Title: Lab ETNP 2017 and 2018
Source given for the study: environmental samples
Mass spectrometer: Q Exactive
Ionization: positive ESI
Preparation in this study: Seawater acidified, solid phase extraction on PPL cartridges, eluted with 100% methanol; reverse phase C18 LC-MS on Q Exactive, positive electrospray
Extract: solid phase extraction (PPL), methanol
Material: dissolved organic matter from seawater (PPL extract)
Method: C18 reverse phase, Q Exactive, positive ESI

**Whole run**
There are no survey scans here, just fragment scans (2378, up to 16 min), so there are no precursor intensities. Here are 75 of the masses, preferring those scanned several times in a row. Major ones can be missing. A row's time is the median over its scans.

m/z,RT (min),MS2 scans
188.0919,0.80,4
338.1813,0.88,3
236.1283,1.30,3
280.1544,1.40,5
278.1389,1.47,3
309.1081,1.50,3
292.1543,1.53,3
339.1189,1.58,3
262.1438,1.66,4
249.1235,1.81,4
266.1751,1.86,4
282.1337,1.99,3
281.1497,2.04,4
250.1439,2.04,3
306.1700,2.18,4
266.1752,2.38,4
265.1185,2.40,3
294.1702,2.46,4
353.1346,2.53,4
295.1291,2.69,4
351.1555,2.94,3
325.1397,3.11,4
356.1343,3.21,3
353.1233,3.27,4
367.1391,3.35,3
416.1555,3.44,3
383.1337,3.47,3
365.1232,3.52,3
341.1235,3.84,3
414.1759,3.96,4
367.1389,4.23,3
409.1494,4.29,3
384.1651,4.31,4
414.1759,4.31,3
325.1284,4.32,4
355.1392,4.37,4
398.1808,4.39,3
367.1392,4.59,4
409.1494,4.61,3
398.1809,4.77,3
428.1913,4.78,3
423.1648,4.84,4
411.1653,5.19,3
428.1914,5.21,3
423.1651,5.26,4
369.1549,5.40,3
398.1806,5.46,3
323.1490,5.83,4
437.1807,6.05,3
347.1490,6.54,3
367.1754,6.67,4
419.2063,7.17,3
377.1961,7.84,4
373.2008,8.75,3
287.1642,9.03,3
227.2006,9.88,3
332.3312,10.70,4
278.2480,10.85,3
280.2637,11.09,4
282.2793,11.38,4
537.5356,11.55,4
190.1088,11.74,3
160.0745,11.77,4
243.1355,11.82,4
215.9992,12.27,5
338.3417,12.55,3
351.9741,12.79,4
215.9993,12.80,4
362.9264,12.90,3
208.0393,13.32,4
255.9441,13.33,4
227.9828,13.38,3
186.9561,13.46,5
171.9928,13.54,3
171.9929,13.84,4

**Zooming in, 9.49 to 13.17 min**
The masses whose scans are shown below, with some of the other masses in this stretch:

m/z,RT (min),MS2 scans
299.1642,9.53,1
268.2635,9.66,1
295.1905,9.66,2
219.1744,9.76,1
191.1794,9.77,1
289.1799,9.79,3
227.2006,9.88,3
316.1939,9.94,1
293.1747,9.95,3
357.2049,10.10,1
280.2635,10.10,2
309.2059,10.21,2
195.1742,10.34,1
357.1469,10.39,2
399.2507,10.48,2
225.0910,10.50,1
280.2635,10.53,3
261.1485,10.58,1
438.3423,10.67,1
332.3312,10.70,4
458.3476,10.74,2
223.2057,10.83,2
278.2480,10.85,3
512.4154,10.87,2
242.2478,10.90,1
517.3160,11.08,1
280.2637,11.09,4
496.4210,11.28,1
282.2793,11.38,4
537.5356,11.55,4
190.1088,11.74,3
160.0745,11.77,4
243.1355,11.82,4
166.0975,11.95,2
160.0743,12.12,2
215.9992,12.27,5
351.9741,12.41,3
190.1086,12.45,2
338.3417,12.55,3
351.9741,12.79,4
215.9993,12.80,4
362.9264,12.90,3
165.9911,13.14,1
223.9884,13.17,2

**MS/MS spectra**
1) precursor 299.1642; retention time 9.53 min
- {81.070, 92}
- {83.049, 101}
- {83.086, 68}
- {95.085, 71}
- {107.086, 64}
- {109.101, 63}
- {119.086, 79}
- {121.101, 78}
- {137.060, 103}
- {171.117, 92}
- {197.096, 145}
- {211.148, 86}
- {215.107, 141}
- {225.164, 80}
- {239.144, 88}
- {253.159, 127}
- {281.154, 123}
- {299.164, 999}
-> Composition C19H23O3+; not identified further.
Peaks:
m/z 299.164 C19H23O3+ precursor
m/z 281.154 C19H21O2+ (H2O lost)
m/z 253.159 C18H21O+ (CH2O2 lost)
m/z 239.144 C17H19O+ (C2H4O2 lost)
m/z 225.164 C17H21+ (C2H2O3 lost)
m/z 215.107 C14H15O2+ (C5H8O lost)
m/z 211.148 C16H19+ (C3H4O3 lost)
m/z 197.096 C14H13O+
m/z 171.117 C13H15+
m/z 137.060 C8H9O2+
m/z 121.101 C9H13+
m/z 119.086 C9H11+
m/z 109.101 C8H13+
m/z 107.086 C8H11+
m/z 95.085 C7H11+
m/z 83.086 C6H11+
m/z 83.049 C5H7O+
m/z 81.070 C6H9+

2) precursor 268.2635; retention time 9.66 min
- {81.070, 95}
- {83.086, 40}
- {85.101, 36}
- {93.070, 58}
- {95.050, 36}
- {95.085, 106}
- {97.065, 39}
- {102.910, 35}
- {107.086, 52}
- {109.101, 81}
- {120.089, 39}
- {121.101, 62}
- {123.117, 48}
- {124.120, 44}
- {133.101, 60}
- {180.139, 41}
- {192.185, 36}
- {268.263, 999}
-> Composition C17H34NO+; not identified further.
Peaks:
m/z 268.263 C17H34NO+ precursor
m/z 133.101 C10H13+
m/z 123.117 C9H15+
m/z 121.101 C9H13+
m/z 109.101 C8H13+
m/z 107.086 C8H11+
m/z 97.065 C6H9O+
m/z 95.085 C7H11+
m/z 95.050 C6H7O+
m/z 93.070 C7H9+
m/z 85.101 C6H13+
m/z 83.086 C6H11+
m/z 81.070 C6H9+

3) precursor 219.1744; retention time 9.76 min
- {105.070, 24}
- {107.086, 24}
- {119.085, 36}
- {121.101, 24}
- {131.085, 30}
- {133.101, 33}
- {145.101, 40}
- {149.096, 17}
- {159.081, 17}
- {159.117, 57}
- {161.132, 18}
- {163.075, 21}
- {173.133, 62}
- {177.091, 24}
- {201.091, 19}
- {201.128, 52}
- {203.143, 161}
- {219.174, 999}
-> Composition C15H23O+; not identified further.
Peaks:
m/z 219.174 C15H23O+ precursor
m/z 203.143 C14H19O+ (CH4 lost)
m/z 173.133 C13H17+ (C2H6O lost)
m/z 161.132 C12H17+ (C3H6O lost)
m/z 159.117 C12H15+ (C3H8O lost)
m/z 149.096 C10H13O+ (C5H10 lost)
m/z 145.101 C11H13+ (C4H10O lost)
m/z 133.101 C10H13+ (C5H10O lost)
m/z 131.085 C10H11+ (C5H12O lost)
m/z 121.101 C9H13+ (C6H10O lost)
m/z 119.085 C9H11+
m/z 107.086 C8H11+
m/z 105.070 C8H9+

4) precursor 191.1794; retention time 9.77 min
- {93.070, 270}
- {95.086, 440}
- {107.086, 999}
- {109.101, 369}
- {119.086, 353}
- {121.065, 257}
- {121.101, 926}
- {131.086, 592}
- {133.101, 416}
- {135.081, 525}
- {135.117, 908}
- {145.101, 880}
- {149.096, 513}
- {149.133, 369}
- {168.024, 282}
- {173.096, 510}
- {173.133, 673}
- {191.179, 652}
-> Composition C14H23+; not identified further.

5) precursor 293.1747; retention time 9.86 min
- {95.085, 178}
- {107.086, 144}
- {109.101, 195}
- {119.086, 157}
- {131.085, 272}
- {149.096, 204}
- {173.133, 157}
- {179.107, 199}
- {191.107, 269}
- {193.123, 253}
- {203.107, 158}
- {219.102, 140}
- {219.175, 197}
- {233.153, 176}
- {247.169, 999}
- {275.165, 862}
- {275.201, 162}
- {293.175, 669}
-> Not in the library, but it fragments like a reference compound (CC(C(=O)O)=C1CCC2(C)CCC(=O)C(C)C2C1=O) offset by +28.0313 = +C2H4. Ion C17H25O4+, neutral C17H24O4. The formula is firmer than the structure.
Peaks:
m/z 293.175 C17H25O4+ precursor
m/z 275.165 C17H23O3+ (H2O lost)
m/z 247.169 C16H23O2+ (CH2O2 lost)
m/z 233.153 C15H21O2+ (C2H4O2 lost)
m/z 219.175 C15H23O+ (C2H2O3 lost)
m/z 191.107 C12H15O2+
m/z 179.107 C11H15O2+
m/z 173.133 C13H17+
m/z 149.096 C10H13O+
m/z 131.085 C10H11+
m/z 119.086 C9H11+
m/z 109.101 C8H13+
m/z 107.086 C8H11+
m/z 95.085 C7H11+

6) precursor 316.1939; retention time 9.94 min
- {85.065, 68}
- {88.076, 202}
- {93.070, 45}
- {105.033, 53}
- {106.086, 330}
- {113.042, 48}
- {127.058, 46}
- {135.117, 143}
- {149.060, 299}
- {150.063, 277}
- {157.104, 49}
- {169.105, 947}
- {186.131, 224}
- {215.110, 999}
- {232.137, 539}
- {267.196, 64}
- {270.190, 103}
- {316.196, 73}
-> Likely formula C16H29NO3S ([M+H]+, ion C16H30NO3S+).
Peaks:
m/z 316.196 C16H30NO3S+ precursor
m/z 270.190 C15H28NOS+ (CH2O2 lost)
m/z 267.196 C16H27O3+ (H3NS lost)
m/z 232.137 C11H22NO2S+ (C5H8O lost)
m/z 215.110 C11H19O2S+
m/z 186.131 C10H20NS+
m/z 169.105 C10H17S+
m/z 157.104 C9H17S+
m/z 149.060 C9H9O2+
m/z 135.117 C10H15+
m/z 127.058 C7H11S+
m/z 113.042 C6H9S+
m/z 106.086 C4H12NO2+
m/z 105.033 C7H5O+
m/z 93.070 C7H9+
m/z 88.076 C4H10NO+
m/z 85.065 C5H9O+

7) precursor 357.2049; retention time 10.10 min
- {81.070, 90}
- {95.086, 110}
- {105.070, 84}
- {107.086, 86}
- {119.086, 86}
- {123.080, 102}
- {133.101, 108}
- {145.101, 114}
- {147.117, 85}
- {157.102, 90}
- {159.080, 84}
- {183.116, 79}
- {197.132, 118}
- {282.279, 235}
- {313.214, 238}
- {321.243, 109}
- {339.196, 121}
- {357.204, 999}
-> Best ion formula, uncertain: C20H30NaO4+.
Peaks:
m/z 357.204 C20H30NaO4+ precursor
m/z 313.214 C19H30NaO2+ (CO2 lost)
m/z 197.132 C15H17+
m/z 183.116 C14H15+
m/z 159.080 C11H11O+
m/z 157.102 C12H13+
m/z 147.117 C11H15+
m/z 145.101 C11H13+
m/z 133.101 C10H13+
m/z 123.080 C8H11O+
m/z 119.086 C9H11+
m/z 107.086 C8H11+
m/z 105.070 C8H9+
m/z 95.086 C7H11+
m/z 81.070 C6H9+

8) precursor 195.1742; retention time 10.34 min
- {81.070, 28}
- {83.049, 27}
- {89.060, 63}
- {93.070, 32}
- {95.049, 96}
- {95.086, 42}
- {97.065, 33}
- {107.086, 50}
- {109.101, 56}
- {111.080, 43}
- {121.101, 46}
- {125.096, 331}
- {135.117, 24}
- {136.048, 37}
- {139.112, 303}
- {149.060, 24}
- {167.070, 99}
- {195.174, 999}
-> Likely formula C13H22O ([M+H]+, ion C13H23O+).
Peaks:
m/z 195.174 C13H23O+ precursor
m/z 139.112 C9H15O+ (C4H8 lost)
m/z 135.117 C10H15+ (C3H8O lost)
m/z 125.096 C8H13O+ (C5H10 lost)
m/z 121.101 C9H13+ (C4H10O lost)
m/z 111.080 C7H11O+ (C6H12 lost)
m/z 109.101 C8H13+ (C5H10O lost)
m/z 107.086 C8H11+ (C5H12O lost)
m/z 97.065 C6H9O+ (C7H14 lost)
m/z 95.086 C7H11+
m/z 95.049 C6H7O+
m/z 93.070 C7H9+
m/z 83.049 C5H7O+
m/z 81.070 C6H9+

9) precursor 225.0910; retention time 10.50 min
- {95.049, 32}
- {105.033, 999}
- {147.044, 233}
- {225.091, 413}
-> Likely Dibenzoylmethane, O=C(CC(=O)c1ccccc1)c1ccccc1 (C15H12O2, [M+H]+).
Peaks:
m/z 225.091 C15H13O2+ precursor
m/z 147.044 C9H7O2+ from *C(=O)CC(=O)c1ccccc1
m/z 105.033 C7H5O+ benzoyl
Chance of each structure for C15H12O2 [M+H]+:
Dibenzoylmethane, O=C(CC(=O)c1ccccc1)c1ccccc1 (0.77)
none of these (0.23)

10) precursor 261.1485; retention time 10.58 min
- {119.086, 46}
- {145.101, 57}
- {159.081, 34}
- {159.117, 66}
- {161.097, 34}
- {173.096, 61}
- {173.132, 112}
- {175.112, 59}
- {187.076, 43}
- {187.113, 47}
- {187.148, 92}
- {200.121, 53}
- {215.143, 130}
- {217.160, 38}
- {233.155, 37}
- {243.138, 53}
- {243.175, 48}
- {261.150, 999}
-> Composition C16H21O3+; not identified further.
Peaks:
m/z 261.150 C16H21O3+ precursor
m/z 243.138 C16H19O2+ (H2O lost)
m/z 233.155 C15H21O2+ (CO lost)
m/z 217.160 C15H21O+ (CO2 lost)
m/z 215.143 C15H19O+ (CH2O2 lost)
m/z 200.121 C14H16O+•
m/z 187.148 C14H19+ (C2H2O3 lost)
m/z 187.113 C13H15O+ (C3H6O2 lost)
m/z 187.076 C12H11O2+ (C4H10O lost)
m/z 175.112 C12H15O+ (C4H6O2 lost)
m/z 173.132 C13H17+ (C3H4O3 lost)
m/z 173.096 C12H13O+ (C4H8O2 lost)
m/z 161.097 C11H13O+
m/z 159.117 C12H15+
m/z 159.081 C11H11O+
m/z 145.101 C11H13+
m/z 119.086 C9H11+

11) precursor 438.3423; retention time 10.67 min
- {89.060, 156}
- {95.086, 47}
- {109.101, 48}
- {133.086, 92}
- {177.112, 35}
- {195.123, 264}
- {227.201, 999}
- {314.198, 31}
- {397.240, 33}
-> Likely formula C22H44O7 ([M+NH4]+, ion C22H48NO7+).
Peaks:
m/z 227.201 C14H27O2+
m/z 195.123 C8H19O5+
m/z 133.086 C6H13O3+
m/z 109.101 C8H13+
m/z 95.086 C7H11+
m/z 89.060 C4H9O2+
Chance of each structure for C22H44O7 [M+NH4]+:
CCCCCCCCCCCC(=O)OCCOCCOCCOCCOCCO (0.44)
none of these (0.56)

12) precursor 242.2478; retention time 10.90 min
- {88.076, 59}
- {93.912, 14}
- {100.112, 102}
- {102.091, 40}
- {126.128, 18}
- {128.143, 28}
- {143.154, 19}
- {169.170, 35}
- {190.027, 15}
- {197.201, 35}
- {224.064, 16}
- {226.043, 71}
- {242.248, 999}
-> Composition C15H32NO+; not identified further.
Peaks:
m/z 242.248 C15H32NO+ precursor
m/z 128.143 C8H18N+
m/z 126.128 C8H16N+
m/z 102.091 C5H12NO+
m/z 100.112 C6H14N+
m/z 88.076 C4H10NO+
Chance of each structure for C15H31NO [M+H]+:
N-tridecylacetamide, CCCCCCCCCCCCCNC(C)=O (0.17)
N-pentyldecanamide, CCCCCCCCCC(=O)NCCCCC (0.04)
4-undecylmorpholine, CCCCCCCCCCCN1CCOCC1 (0.03)
none of these (0.76)

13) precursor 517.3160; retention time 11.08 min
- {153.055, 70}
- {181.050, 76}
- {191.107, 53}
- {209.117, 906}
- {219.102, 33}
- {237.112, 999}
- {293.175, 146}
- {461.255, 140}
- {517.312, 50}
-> Composition C30H45O7+; not identified further.
Peaks:
m/z 517.312 C30H45O7+ precursor
m/z 461.255 C26H37O7+ (C4H8 lost)
m/z 293.175 C17H25O4+
m/z 237.112 C13H17O4+
m/z 209.117 C12H17O3+
m/z 191.107 C12H15O2+
m/z 181.050 C9H9O4+
m/z 153.055 C8H9O3+

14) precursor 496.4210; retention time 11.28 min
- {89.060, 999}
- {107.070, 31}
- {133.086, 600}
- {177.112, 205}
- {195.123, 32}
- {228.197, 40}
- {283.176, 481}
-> Likely formula C26H54O7 ([M+NH4]+, ion C26H58NO7+). Class: Organooxygen compounds.
Peaks:
m/z 283.176 C12H27O7+

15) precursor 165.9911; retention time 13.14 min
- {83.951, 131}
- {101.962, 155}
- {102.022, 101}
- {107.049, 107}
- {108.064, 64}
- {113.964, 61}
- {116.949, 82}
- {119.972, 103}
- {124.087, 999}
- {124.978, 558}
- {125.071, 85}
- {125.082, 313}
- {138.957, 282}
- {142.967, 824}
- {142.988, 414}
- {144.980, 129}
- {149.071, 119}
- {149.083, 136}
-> No confident formula. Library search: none.

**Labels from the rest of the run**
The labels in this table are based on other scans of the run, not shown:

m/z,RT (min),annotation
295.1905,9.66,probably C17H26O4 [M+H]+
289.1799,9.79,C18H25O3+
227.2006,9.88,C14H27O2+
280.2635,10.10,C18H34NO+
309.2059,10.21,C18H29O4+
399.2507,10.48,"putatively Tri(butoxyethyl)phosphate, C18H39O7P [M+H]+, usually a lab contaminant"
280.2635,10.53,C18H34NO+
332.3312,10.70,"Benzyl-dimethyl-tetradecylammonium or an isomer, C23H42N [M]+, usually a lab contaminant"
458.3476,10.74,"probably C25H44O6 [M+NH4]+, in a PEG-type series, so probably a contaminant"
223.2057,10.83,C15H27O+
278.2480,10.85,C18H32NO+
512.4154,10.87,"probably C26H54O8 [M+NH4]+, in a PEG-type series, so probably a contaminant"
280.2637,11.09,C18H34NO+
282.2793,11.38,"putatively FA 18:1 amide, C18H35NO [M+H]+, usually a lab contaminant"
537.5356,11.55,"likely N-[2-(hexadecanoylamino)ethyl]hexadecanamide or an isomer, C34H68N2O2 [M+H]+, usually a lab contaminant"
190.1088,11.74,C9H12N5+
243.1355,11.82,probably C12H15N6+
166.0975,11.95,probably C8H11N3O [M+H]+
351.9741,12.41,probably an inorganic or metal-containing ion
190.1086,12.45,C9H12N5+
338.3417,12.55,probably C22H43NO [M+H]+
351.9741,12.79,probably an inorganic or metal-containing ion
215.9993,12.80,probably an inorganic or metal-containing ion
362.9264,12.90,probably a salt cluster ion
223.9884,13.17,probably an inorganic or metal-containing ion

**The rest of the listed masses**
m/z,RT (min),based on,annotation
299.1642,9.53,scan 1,C19H23O3+
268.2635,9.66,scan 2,C17H34NO+
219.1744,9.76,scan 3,C15H23O+
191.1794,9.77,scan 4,probably C14H23+
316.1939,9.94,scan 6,probably C16H29NO3S [M+H]+
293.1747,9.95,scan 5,C17H25O4+
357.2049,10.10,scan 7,tentatively C20H30NaO4+
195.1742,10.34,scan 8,probably C13H22O [M+H]+
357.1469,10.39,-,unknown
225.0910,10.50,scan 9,"likely Dibenzoylmethane, C15H12O2 [M+H]+"
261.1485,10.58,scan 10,C16H21O3+
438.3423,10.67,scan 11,probably C22H44O7 [M+NH4]+
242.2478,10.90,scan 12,C15H32NO+
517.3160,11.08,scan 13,C30H45O7+
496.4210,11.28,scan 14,"probably C26H54O7 [M+NH4]+, in a PEG-type series, so probably a contaminant"
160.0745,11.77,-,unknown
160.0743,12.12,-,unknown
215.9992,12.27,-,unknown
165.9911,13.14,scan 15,unknown